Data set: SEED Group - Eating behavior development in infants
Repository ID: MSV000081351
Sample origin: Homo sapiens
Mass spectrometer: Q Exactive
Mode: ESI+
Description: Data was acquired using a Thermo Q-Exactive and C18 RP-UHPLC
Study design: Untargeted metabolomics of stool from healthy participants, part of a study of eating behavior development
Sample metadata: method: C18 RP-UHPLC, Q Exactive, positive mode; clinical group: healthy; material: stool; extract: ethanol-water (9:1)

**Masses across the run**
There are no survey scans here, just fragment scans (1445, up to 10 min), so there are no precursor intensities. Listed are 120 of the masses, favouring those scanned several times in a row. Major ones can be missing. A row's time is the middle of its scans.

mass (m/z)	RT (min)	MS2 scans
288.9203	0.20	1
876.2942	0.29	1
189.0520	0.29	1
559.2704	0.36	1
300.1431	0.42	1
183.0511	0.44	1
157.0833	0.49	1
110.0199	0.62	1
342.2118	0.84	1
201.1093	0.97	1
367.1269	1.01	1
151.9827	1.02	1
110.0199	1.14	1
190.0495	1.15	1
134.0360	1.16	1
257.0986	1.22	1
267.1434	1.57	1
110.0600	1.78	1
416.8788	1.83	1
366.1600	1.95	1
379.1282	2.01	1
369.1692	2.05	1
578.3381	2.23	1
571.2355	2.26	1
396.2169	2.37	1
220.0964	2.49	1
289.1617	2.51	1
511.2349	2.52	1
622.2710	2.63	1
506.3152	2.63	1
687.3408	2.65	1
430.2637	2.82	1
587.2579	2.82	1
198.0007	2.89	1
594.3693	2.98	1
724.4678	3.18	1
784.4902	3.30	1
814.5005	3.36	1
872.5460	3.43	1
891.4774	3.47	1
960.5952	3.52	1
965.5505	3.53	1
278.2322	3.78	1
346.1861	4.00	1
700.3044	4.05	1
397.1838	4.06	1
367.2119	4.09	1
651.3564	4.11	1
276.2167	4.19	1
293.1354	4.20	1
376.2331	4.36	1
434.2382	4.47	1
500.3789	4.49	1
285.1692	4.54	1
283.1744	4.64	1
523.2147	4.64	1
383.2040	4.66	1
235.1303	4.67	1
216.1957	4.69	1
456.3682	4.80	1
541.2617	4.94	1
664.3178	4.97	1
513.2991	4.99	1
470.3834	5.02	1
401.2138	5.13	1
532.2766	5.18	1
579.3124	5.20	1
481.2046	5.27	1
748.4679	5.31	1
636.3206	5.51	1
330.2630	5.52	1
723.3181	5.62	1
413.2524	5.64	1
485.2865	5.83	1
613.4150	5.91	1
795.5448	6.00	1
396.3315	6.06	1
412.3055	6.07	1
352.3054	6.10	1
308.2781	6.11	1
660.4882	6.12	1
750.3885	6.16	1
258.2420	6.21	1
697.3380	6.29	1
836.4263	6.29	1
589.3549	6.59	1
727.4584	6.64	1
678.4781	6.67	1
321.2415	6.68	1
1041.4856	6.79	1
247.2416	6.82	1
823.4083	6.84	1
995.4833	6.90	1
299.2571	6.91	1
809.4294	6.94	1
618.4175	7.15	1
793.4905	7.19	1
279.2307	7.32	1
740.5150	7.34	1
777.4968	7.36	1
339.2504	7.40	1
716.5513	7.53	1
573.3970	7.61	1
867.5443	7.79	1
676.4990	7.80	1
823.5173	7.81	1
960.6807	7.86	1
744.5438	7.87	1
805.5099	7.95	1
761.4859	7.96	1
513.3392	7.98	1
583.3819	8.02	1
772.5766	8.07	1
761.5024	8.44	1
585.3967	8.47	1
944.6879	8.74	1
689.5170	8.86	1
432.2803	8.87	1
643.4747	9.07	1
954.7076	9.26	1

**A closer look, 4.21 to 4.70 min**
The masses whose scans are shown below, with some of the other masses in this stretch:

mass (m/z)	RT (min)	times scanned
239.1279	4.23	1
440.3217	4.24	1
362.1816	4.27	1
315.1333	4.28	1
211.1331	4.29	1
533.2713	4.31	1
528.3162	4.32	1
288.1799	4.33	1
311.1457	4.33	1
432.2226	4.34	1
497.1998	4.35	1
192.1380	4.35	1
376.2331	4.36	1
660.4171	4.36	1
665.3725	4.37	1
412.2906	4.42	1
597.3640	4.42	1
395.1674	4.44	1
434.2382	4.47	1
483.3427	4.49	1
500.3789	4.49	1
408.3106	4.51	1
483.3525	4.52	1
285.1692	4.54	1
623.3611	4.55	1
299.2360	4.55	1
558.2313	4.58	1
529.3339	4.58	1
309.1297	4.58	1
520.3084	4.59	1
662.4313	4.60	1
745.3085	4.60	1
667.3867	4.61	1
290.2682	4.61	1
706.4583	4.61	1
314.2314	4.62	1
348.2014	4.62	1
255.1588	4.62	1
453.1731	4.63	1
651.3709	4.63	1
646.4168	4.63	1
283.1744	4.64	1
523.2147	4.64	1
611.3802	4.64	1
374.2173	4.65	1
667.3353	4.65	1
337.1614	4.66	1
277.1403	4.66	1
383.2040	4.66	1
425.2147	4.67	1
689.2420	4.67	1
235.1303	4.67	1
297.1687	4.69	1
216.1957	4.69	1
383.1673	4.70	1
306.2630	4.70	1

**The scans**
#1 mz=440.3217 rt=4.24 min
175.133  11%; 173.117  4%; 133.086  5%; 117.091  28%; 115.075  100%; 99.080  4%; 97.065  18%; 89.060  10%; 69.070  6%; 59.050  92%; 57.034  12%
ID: Likely formula C21H42O8 ([M+NH4]+, ion C21H46NO8+). Likely class: Organooxygen compounds.
Chance of each structure for C21H42O8 [M+NH4]+: CC(O)COC(C)COC(C)COC(C)COC(C)COC(C)COCC1CO1 (in silico) 0.10; CC(=O)COC(C)COC(C)COC(C)COC(C)COC(C)COC(C)CO (in silico) 0.03; something else 0.87
Fragment ions: 57.034 = C3H5O+; 59.050 = C3H7O+; 69.070 = C5H9+; 89.060 = C4H9O2+; 97.065 = C6H9O+; 99.080 = C6H11O+; 115.075 = C6H11O2+; 117.091 = C6H13O2+; 173.117 = C9H17O3+; 175.133 = C9H19O3+

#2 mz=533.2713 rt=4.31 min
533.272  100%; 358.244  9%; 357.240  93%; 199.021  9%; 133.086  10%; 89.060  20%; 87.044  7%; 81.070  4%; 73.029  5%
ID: Likely formula C27H42O9 ([M+Na]+, ion C27H42NaO9+).
Fragment ions: 73.029 = C3H5O2+; 81.070 = C6H9+; 87.044 = C4H7O2+; 89.060 = C4H9O2+; 199.021 = C6H8NaO6+; 357.240 = C21H34NaO3+; 533.272 = C27H42NaO9+ (precursor)

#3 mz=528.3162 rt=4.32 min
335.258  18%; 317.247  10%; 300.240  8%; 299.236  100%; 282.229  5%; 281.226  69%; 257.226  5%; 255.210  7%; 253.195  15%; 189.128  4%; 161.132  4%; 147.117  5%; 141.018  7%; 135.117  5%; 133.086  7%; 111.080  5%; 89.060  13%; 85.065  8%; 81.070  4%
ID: Appears at about the same time as scan 2, and the two masses fit one molecule, C27H42O9, as [M+Na]+ there and [M+NH4]+ here. So this ion is probably C27H46NO9+.
Fragment ions: 81.070 = C6H9+; 85.065 = C5H9O+; 89.060 = C4H9O2+; 111.080 = C7H11O+; 135.117 = C10H15+; 141.018 = C6H5O4+; 147.117 = C11H15+; 161.132 = C12H17+; 189.128 = C13H17O+; 253.195 = C19H25+; 255.210 = C19H27+; 257.226 = C19H29+; 281.226 = C21H29+; 299.236 = C21H31O+; 317.247 = C21H33O2+; 335.258 = C21H35O3+

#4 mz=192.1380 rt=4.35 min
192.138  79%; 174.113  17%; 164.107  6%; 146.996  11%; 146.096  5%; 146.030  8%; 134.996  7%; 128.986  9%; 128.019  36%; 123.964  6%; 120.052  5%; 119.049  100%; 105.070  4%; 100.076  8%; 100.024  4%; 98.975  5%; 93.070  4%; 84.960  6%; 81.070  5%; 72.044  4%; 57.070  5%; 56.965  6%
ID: The ion is C12H18NO+. Likely class: Benzene and substituted derivatives.
Fragment ions: 57.070 = C4H9+; 72.044 = C3H6NO+; 81.070 = C6H9+; 93.070 = C7H9+; 100.076 = C5H10NO+; 105.070 = C8H9+; 119.049 = C8H7O+; 146.096 = C10H12N+; 164.107 = C10H14NO+; 192.138 = C12H18NO+ (precursor)

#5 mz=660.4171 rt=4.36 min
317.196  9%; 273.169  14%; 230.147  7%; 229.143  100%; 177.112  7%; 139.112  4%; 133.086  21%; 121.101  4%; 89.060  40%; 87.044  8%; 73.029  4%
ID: Likely formula C30H58O14 ([M+NH4]+, ion C30H62NO14+).
Chance of each structure for C30H58O14 [M+NH4]+: O=C(CCCCCCCCC(=O)OCCOCCOCCOCCOCCO)OCCOCCOCCOCCOCCO (in silico) 0.11; O=C(O)CCCCCCCCC(=O)OCCOCCOCCOCCOCCOCCOCCOCCOCCOCCO (in silico) 0.05; something else 0.84
Fragment ions: 73.029 = C3H5O2+; 87.044 = C4H7O2+; 89.060 = C4H9O2+; 121.101 = C9H13+; 139.112 = C9H15O+; 177.112 = C8H17O4+; 229.143 = C12H21O4+; 273.169 = C14H25O5+; 317.196 = C16H29O6+

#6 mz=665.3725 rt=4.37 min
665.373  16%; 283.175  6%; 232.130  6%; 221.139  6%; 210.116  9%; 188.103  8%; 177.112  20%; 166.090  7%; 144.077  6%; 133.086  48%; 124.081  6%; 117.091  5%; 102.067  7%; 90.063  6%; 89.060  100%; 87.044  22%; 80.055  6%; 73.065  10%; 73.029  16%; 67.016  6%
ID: Appears at about the same time as scan 5, and the two masses fit one molecule, C30H58O14, as [M+NH4]+ there and [M+Na]+ here. So this ion is probably C30H58NaO14+.
Fragment ions: 67.016 = C2H4NaO+; 73.029 = C3H5O2+; 73.065 = C4H9O+; 87.044 = C4H7O2+; 89.060 = C4H9O2+; 117.091 = C6H13O2+; 177.112 = C8H17O4+; 221.139 = C10H21O5+; 283.175 = C12H27O7+; 665.373 = C30H58NaO14+ (precursor)

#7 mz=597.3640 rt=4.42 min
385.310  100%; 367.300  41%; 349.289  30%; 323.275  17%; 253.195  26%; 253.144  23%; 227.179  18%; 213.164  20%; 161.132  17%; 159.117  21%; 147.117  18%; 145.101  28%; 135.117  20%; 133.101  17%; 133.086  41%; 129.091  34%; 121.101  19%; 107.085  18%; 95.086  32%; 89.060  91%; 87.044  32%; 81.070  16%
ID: The ion is C32H53O10+. Likely class: Steroids and steroid derivatives.
Fragment ions: 81.070 = C6H9+; 87.044 = C4H7O2+; 89.060 = C4H9O2+; 95.086 = C7H11+; 107.085 = C8H11+; 121.101 = C9H13+; 129.091 = C7H13O2+; 135.117 = C10H15+; 145.101 = C11H13+; 147.117 = C11H15+; 159.117 = C12H15+; 161.132 = C12H17+; 213.164 = C16H21+; 227.179 = C17H23+; 253.144 = C14H21O4+; 253.195 = C19H25+; 323.275 = C24H35+; 367.300 = C26H39O+; 385.310 = C26H41O2+

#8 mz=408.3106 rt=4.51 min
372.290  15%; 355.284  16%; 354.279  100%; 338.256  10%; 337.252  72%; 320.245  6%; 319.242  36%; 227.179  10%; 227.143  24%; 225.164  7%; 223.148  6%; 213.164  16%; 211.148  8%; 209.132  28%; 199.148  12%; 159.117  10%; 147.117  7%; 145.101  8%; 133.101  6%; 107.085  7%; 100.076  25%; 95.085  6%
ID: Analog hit: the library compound | CC(CCC(=O)OCCN)C1CCC2C3C(O)CC4CC(O)CCC4(C)C3CC(O)C12C | [M+H]+ | delta -44.0262 | -C2H4O. That gives C24H41NO4 ([M+H]+). The scaffold is a hypothesis.
Fragment ions: 95.085 = C7H11+; 100.076 = C5H10NO+; 107.085 = C8H11+; 147.117 = C11H15+; 159.117 = C12H15+; 199.148 = C15H19+; 209.132 = C16H17+; 211.148 = C16H19+; 213.164 = C16H21+; 223.148 = C17H19+; 319.242 = C24H31+; 337.252 = C24H33O+; 354.279 = C24H36NO+; 372.290 = C24H38NO2+

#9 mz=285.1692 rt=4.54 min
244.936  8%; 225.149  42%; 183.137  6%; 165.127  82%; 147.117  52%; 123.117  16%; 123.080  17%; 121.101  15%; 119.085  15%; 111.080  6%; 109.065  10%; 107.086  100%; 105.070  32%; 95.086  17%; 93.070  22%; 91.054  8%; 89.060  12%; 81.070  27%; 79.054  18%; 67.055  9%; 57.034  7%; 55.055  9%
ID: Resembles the [M+H]+ spectrum of FA 12:2;O2 (m/z 229.1434); the precursor differs by +C3H4O. Likely C15H24O5, observed as [M+H]+. The link is tentative.
Fragment ions: 55.055 = C4H7+; 57.034 = C3H5O+; 67.055 = C5H7+; 79.054 = C6H7+; 81.070 = C6H9+; 91.054 = C7H7+; 93.070 = C7H9+; 95.086 = C7H11+; 105.070 = C8H9+; 107.086 = C8H11+; 109.065 = C7H9O+; 111.080 = C7H11O+; 119.085 = C9H11+; 121.101 = C9H13+; 123.080 = C8H11O+; 123.117 = C9H15+; 147.117 = C11H15+; 165.127 = C11H17O+; 183.137 = C11H19O2+

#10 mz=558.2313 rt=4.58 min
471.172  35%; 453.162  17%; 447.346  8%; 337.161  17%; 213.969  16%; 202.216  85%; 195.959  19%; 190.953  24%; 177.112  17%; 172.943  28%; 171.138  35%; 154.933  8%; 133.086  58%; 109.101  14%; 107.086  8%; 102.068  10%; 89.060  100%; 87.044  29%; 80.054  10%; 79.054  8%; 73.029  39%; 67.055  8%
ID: Low-mass fragments fit 171.138 C10H19O2+, 109.101 C8H13+, 107.086 C8H11+, 89.060 C4H9O2+, 87.044 C4H7O2+, 79.054 C6H7+, 73.029 C3H5O2+, 67.055 C5H7+. Often a marker: 89.060 (polyethylene glycol unit); isomers are possible.

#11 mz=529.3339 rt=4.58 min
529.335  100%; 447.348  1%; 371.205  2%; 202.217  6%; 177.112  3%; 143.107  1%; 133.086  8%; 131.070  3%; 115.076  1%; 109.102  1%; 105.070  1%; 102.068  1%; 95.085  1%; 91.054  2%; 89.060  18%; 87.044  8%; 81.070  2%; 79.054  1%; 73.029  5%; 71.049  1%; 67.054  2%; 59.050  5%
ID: Low-mass fragments fit 143.107 C8H15O2+, 131.070 C6H11O3+, 115.076 C6H11O2+, 109.102 C8H13+, 105.070 C8H9+, 95.085 C7H11+, 91.054 C7H7+, 89.060 C4H9O2+, 87.044 C4H7O2+, 81.070 C6H9+, 79.054 C6H7+, 73.029 C3H5O2+, 71.049 C4H7O+, 67.054 C5H7+, 59.050 C3H7O+. Often a marker: 89.060 (polyethylene glycol unit); isomers are possible. Tentative formulas, best first: C28H49O9+ 0.23; C26H50NaO9+ 0.13.

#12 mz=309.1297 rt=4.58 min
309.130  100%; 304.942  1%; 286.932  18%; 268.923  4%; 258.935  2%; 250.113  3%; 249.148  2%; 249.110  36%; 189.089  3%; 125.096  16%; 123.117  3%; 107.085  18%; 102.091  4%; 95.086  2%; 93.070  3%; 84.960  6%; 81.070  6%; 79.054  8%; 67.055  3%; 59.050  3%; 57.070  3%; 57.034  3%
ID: Best ion formula, uncertain: C14H22NaO6+.
Fragment ions: 57.034 = C3H5O+; 57.070 = C4H9+; 59.050 = C3H7O+; 67.055 = C5H7+; 79.054 = C6H7+; 81.070 = C6H9+; 93.070 = C7H9+; 95.086 = C7H11+; 107.085 = C8H11+; 123.117 = C9H15+; 125.096 = C8H13O+; 189.089 = C10H14NaO2+; 249.110 = C12H18NaO4+; 309.130 = C14H22NaO6+ (precursor)

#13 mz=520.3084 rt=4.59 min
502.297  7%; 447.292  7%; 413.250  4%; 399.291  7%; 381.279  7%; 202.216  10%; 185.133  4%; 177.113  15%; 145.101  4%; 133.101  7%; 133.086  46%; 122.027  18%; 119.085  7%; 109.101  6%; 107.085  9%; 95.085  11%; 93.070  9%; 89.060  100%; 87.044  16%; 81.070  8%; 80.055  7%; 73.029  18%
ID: Best ion formula, uncertain: C29H46NO5S+.
Fragment ions: 73.029 = C3H5O2+; 81.070 = C6H9+; 87.044 = C4H7O2+; 93.070 = C7H9+; 95.085 = C7H11+; 107.085 = C8H11+; 109.101 = C8H13+; 119.085 = C9H11+; 122.027 = C3H8NO2S+; 145.101 = C11H13+; 185.133 = C14H17+; 202.216 = C12H28NO+; 381.279 = C26H37O2+; 399.291 = C23H43O3S+; 413.250 = C26H37O2S+; 447.292 = C27H43O3S+; 502.297 = C29H44NO4S+

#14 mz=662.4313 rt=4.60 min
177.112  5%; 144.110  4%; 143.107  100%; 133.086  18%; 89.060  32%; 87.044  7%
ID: [M+NH4]+ of C30H60O14, probably CCCCCC(=O)OCCOCCOCCOCCOCCOCCOCCOCCOCCOCCOCCOCCO. Likely class: Fatty Acyls.
Chance of each structure for C30H60O14 [M+NH4]+: CCCCCC(=O)OCCOCCOCCOCCOCCOCCOCCOCCOCCOCCOCCOCCO 0.74; something else 0.26
Fragment ions: 87.044 = C4H7O2+; 89.060 = C4H9O2+ (*CCOCCO); 143.107 = C8H15O2+ (*CCOC(=O)CCCCC); 177.112 = C8H17O4+ (*CCOCCOCCOCCO)

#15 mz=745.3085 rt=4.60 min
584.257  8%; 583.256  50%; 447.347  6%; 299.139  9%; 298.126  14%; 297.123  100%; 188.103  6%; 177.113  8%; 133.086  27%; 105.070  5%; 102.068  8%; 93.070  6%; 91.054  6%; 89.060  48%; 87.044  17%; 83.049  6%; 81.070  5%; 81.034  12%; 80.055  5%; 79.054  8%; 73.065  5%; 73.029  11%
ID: Best ion formula, uncertain: C39H45N4O11+.
Fragment ions: 73.029 = C3H5O2+; 73.065 = C4H9O+; 79.054 = C6H7+; 81.034 = C5H5O+; 81.070 = C6H9+; 83.049 = C5H7O+; 87.044 = C4H7O2+; 91.054 = C7H7+; 93.070 = C7H9+; 105.070 = C8H9+; 188.103 = C7H14N3O3+; 297.123 = C17H17N2O3+; 299.139 = C17H19N2O3+; 583.256 = C33H35N4O6+

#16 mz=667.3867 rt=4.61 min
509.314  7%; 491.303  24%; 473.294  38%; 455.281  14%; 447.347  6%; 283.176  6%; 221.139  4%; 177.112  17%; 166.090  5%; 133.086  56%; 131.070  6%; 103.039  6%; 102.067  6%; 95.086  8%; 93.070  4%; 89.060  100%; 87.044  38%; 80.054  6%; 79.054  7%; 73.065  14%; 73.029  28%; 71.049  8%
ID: Appears at about the same time as scan 14, and the two masses fit one molecule, C30H60O14, as [M+NH4]+ there and [M+Na]+ here. [M+Na]+ of C30H60O14; best candidate, uncertain: CCCCCC(=O)OCCOCCOCCOCCOCCOCCOCCOCCOCCOCCOCCOCCO. Likely class: Fatty Acyls. Another ion of the same compound would help confirm this.
Fragment ions: 71.049 = C4H7O+; 73.029 = C3H5O2+; 73.065 = C4H9O+; 79.054 = C6H7+; 87.044 = C4H7O2+; 89.060 = C4H9O2+; 93.070 = C7H9+; 95.086 = C7H11+; 103.039 = C4H7O3+; 131.070 = C6H11O3+; 177.112 = C8H17O4+; 221.139 = C10H21O5+; 283.176 = C12H27O7+; 447.347 = C28H47O4+; 473.294 = C21H45O11+

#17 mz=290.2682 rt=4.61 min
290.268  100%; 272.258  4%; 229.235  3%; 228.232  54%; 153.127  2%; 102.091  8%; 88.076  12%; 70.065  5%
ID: [M+H]+ of C16H35NO3; probably 2-[decyl-[2-(2-hydroxyethoxy)ethyl]amino]ethanol, CCCCCCCCCCN(CCO)CCOCCO or a near isomer. Likely class: Organonitrogen compounds.
Fragment ions: 70.065 = C4H8N+; 88.076 = C4H10NO+; 102.091 = C5H12NO+; 153.127 = C10H17O+; 228.232 = C14H30NO+; 272.258 = C16H34NO2+; 290.268 = C16H36NO3+ (precursor)

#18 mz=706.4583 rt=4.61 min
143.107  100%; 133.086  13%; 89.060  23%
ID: Likely formula C32H64O15 ([M+NH4]+, ion C32H68NO15+).
Chance of each structure for C32H64O15 [M+NH4]+: CCCCCC(=O)OCCOCCOCCOCCOCCOCCOCCOCCOCCOCCOCCOCCOCCO (in silico) 0.18; something else 0.82
Fragment ions: 89.060 = C4H9O2+; 143.107 = C8H15O2+

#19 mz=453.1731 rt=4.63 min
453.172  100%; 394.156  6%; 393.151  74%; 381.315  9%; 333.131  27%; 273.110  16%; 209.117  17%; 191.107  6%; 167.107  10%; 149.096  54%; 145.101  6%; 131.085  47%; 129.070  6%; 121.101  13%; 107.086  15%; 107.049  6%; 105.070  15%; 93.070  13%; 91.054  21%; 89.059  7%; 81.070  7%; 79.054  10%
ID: Likely formula C20H30O10 ([M+Na]+, ion C20H30NaO10+). Likely class: Carboxylic acids and derivatives.
Chance of each structure for C20H30O10 [M+Na]+: CC(=O)OC(C)CC(CC(CC1CC(OC(C)=O)CC(=O)O1)OC(C)=O)OC(C)=O 0.24; CC(=O)OCC1C(COC(C)=O)C(COC(C)=O)C(COC(C)=O)C1COC(C)=O 0.08; something else 0.68
Fragment ions: 79.054 = C6H7+; 81.070 = C6H9+; 89.059 = C4H9O2+; 91.054 = C7H7+; 93.070 = C7H9+; 105.070 = C8H9+; 107.049 = C7H7O+; 107.086 = C8H11+; 121.101 = C9H13+; 129.070 = C10H9+; 131.085 = C10H11+; 145.101 = C11H13+; 149.096 = C10H13O+; 167.107 = C10H15O2+; 191.107 = C12H15O2+; 209.117 = C12H17O3+; 273.110 = C14H18NaO4+; 333.131 = C16H22NaO6+; 393.151 = C18H26NaO8+; 453.172 = C20H30NaO10+ (precursor)

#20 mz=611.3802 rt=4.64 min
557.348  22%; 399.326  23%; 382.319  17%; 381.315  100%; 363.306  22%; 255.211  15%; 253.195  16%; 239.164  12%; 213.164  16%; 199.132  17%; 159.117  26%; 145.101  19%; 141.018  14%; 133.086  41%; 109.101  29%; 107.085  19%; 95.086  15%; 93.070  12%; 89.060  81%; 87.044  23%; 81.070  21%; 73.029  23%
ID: The ion is C33H55O10+. Likely class: Steroids and steroid derivatives.
Fragment ions: 73.029 = C3H5O2+; 81.070 = C6H9+; 87.044 = C4H7O2+; 89.060 = C4H9O2+; 93.070 = C7H9+; 95.086 = C7H11+; 107.085 = C8H11+; 109.101 = C8H13+; 141.018 = C6H5O4+; 145.101 = C11H13+; 159.117 = C12H15+; 199.132 = C11H19O3+; 213.164 = C16H21+; 239.164 = C14H23O3+; 253.195 = C19H25+; 255.211 = C19H27+; 381.315 = C27H41O+; 399.326 = C27H43O2+; 557.348 = C33H49O7+

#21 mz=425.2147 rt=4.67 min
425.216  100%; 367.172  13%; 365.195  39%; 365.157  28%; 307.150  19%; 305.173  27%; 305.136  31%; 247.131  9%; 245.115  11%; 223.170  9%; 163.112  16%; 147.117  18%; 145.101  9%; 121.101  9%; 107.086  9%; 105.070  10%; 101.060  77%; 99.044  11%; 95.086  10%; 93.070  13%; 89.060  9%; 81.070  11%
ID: Likely formula C20H34O8 ([M+Na]+, ion C20H34NaO8+).
Fragment ions: 81.070 = C6H9+; 89.060 = C4H9O2+; 93.070 = C7H9+; 95.086 = C7H11+; 99.044 = C5H7O2+; 101.060 = C5H9O2+; 105.070 = C8H9+; 107.086 = C8H11+; 121.101 = C9H13+; 145.101 = C11H13+; 147.117 = C11H15+; 163.112 = C11H15O+; 223.170 = C14H23O2+; 245.115 = C13H18NaO3+; 247.131 = C13H20NaO3+; 305.136 = C15H22NaO5+; 305.173 = C16H26NaO4+; 307.150 = C15H24NaO5+; 365.157 = C17H26NaO7+; 365.195 = C20H29O6+; 367.172 = C17H28NaO7+; 425.216 = C20H34NaO8+ (precursor)

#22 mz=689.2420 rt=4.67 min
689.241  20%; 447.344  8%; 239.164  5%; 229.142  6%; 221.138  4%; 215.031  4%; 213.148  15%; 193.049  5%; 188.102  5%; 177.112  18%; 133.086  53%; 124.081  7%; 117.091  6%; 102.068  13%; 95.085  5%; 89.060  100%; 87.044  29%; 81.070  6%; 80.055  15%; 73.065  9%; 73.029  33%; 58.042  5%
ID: Tentative formulas, best first: C34H41O15+ 0.84. Top candidate: [M+H]+ of C34H40O15. Assuming C34H41O15+: fragments: 239.164 C14H23O3+, 229.142 C12H21O4+, 221.138 C10H21O5+, 213.148 C12H21O3+, 193.049 C10H9O4+, 177.112 C8H17O4+, 117.091 C6H13O2+, 95.085 C7H11+, 89.060 C4H9O2+, 87.044 C4H7O2+, 81.070 C6H9+, 73.065 C4H9O+, 73.029 C3H5O2+.

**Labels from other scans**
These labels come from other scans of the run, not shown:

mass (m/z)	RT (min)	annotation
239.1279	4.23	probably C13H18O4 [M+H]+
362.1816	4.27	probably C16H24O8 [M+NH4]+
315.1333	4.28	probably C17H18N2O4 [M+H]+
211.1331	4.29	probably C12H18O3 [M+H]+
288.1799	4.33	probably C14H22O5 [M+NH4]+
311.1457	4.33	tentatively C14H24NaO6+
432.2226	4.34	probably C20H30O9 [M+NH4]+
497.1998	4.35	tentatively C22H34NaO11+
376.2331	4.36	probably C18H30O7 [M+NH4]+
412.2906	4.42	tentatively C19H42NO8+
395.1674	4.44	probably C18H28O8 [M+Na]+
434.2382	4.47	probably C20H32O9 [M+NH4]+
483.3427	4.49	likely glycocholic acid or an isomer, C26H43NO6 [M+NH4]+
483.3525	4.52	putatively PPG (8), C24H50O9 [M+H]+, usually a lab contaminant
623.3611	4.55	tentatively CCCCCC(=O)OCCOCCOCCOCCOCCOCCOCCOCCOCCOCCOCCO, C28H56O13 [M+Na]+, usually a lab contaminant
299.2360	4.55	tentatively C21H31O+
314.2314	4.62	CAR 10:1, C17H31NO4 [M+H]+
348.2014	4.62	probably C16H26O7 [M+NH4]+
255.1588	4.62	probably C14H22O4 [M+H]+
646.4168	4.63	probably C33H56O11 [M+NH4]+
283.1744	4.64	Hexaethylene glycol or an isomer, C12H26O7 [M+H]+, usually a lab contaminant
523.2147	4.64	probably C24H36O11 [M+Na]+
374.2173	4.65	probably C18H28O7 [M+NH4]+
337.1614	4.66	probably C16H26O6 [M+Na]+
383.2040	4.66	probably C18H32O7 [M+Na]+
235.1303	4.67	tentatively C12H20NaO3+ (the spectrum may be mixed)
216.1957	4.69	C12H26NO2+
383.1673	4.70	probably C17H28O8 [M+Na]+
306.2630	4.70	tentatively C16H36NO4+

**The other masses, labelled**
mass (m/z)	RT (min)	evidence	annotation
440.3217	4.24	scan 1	probably C21H42O8 [M+NH4]+
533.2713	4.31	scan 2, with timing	probably [M+Na]+ of the molecule that gives 528.3162 (C27H42O9)
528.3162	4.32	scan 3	probably C27H42O9 [M+NH4]+
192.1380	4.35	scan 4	C12H18NO+
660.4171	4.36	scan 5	probably C30H58O14 [M+NH4]+
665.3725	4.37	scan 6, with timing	probably [M+Na]+ of the molecule that gives 660.4171 (C30H58O14)
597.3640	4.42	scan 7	C32H53O10+
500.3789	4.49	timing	probably [M+NH4]+ of the molecule that gives 483.3525 (putatively PPG (8)), usually a lab contaminant
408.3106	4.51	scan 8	probably C24H41NO4 [M+H]+
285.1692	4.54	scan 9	probably C15H24O5 [M+H]+
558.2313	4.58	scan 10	unlabelled
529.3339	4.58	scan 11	unlabelled
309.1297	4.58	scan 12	tentatively C14H22NaO6+
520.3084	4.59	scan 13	tentatively C29H46NO5S+
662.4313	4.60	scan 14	likely CCCCCC(=O)OCCOCCOCCOCCOCCOCCOCCOCCOCCOCCOCCOCCO, C30H60O14 [M+NH4]+, usually a lab contaminant
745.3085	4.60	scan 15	tentatively C39H45N4O11+
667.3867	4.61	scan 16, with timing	probably [M+Na]+ of the molecule that gives 662.4313 (C30H60O14), usually a lab contaminant
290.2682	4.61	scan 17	likely 2-[decyl-[2-(2-hydroxyethoxy)ethyl]amino]ethanol or an isomer, C16H35NO3 [M+H]+, usually a lab contaminant
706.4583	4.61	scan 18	probably C32H64O15 [M+NH4]+
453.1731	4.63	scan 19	probably C20H30O10 [M+Na]+
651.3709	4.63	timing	probably [M+Na]+ of the molecule that gives 646.4168 (C33H56O11)
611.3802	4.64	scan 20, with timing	probably [M+H-H2O]+ of the molecule that gives 646.4168 (C33H56O11)
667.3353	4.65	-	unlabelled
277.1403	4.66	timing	probably [M+Na]+ of the molecule that gives 255.1588 (C14H22O4)
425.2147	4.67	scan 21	probably C20H34O8 [M+Na]+
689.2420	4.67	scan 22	unlabelled
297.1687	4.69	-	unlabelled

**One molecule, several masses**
- At 4.32 min, 2 masses probably come from one molecule, C27H42O9: 528.3162 [M+NH4]+ and 533.2713 [M+Na]+.
- At 4.36 min, 2 masses probably come from one molecule, C30H58O14: 660.4171 [M+NH4]+ and 665.3725 [M+Na]+.
- At 4.52 min, 2 masses probably come from one molecule, putatively PPG (8) (C24H50O9), usually a lab contaminant: 483.3525 [M+H]+ and 500.3789 [M+NH4]+.
- At 4.60 min, 2 masses probably come from one molecule, likely CCCCCC(=O)OCCOCCOCCOCCOCCOCCOCCOCCOCCOCCOCCOCCO (C30H60O14), usually a lab contaminant: 662.4313 [M+NH4]+ and 667.3867 [M+Na]+.
- At 4.62 min, 2 masses probably come from one molecule, C14H22O4: 255.1588 [M+H]+ and 277.1403 [M+Na]+.
- At 4.63 min, 3 masses probably come from one molecule, C33H56O11: 646.4168 [M+NH4]+, 651.3709 [M+Na]+ and 611.3802 [M+H-H2O]+.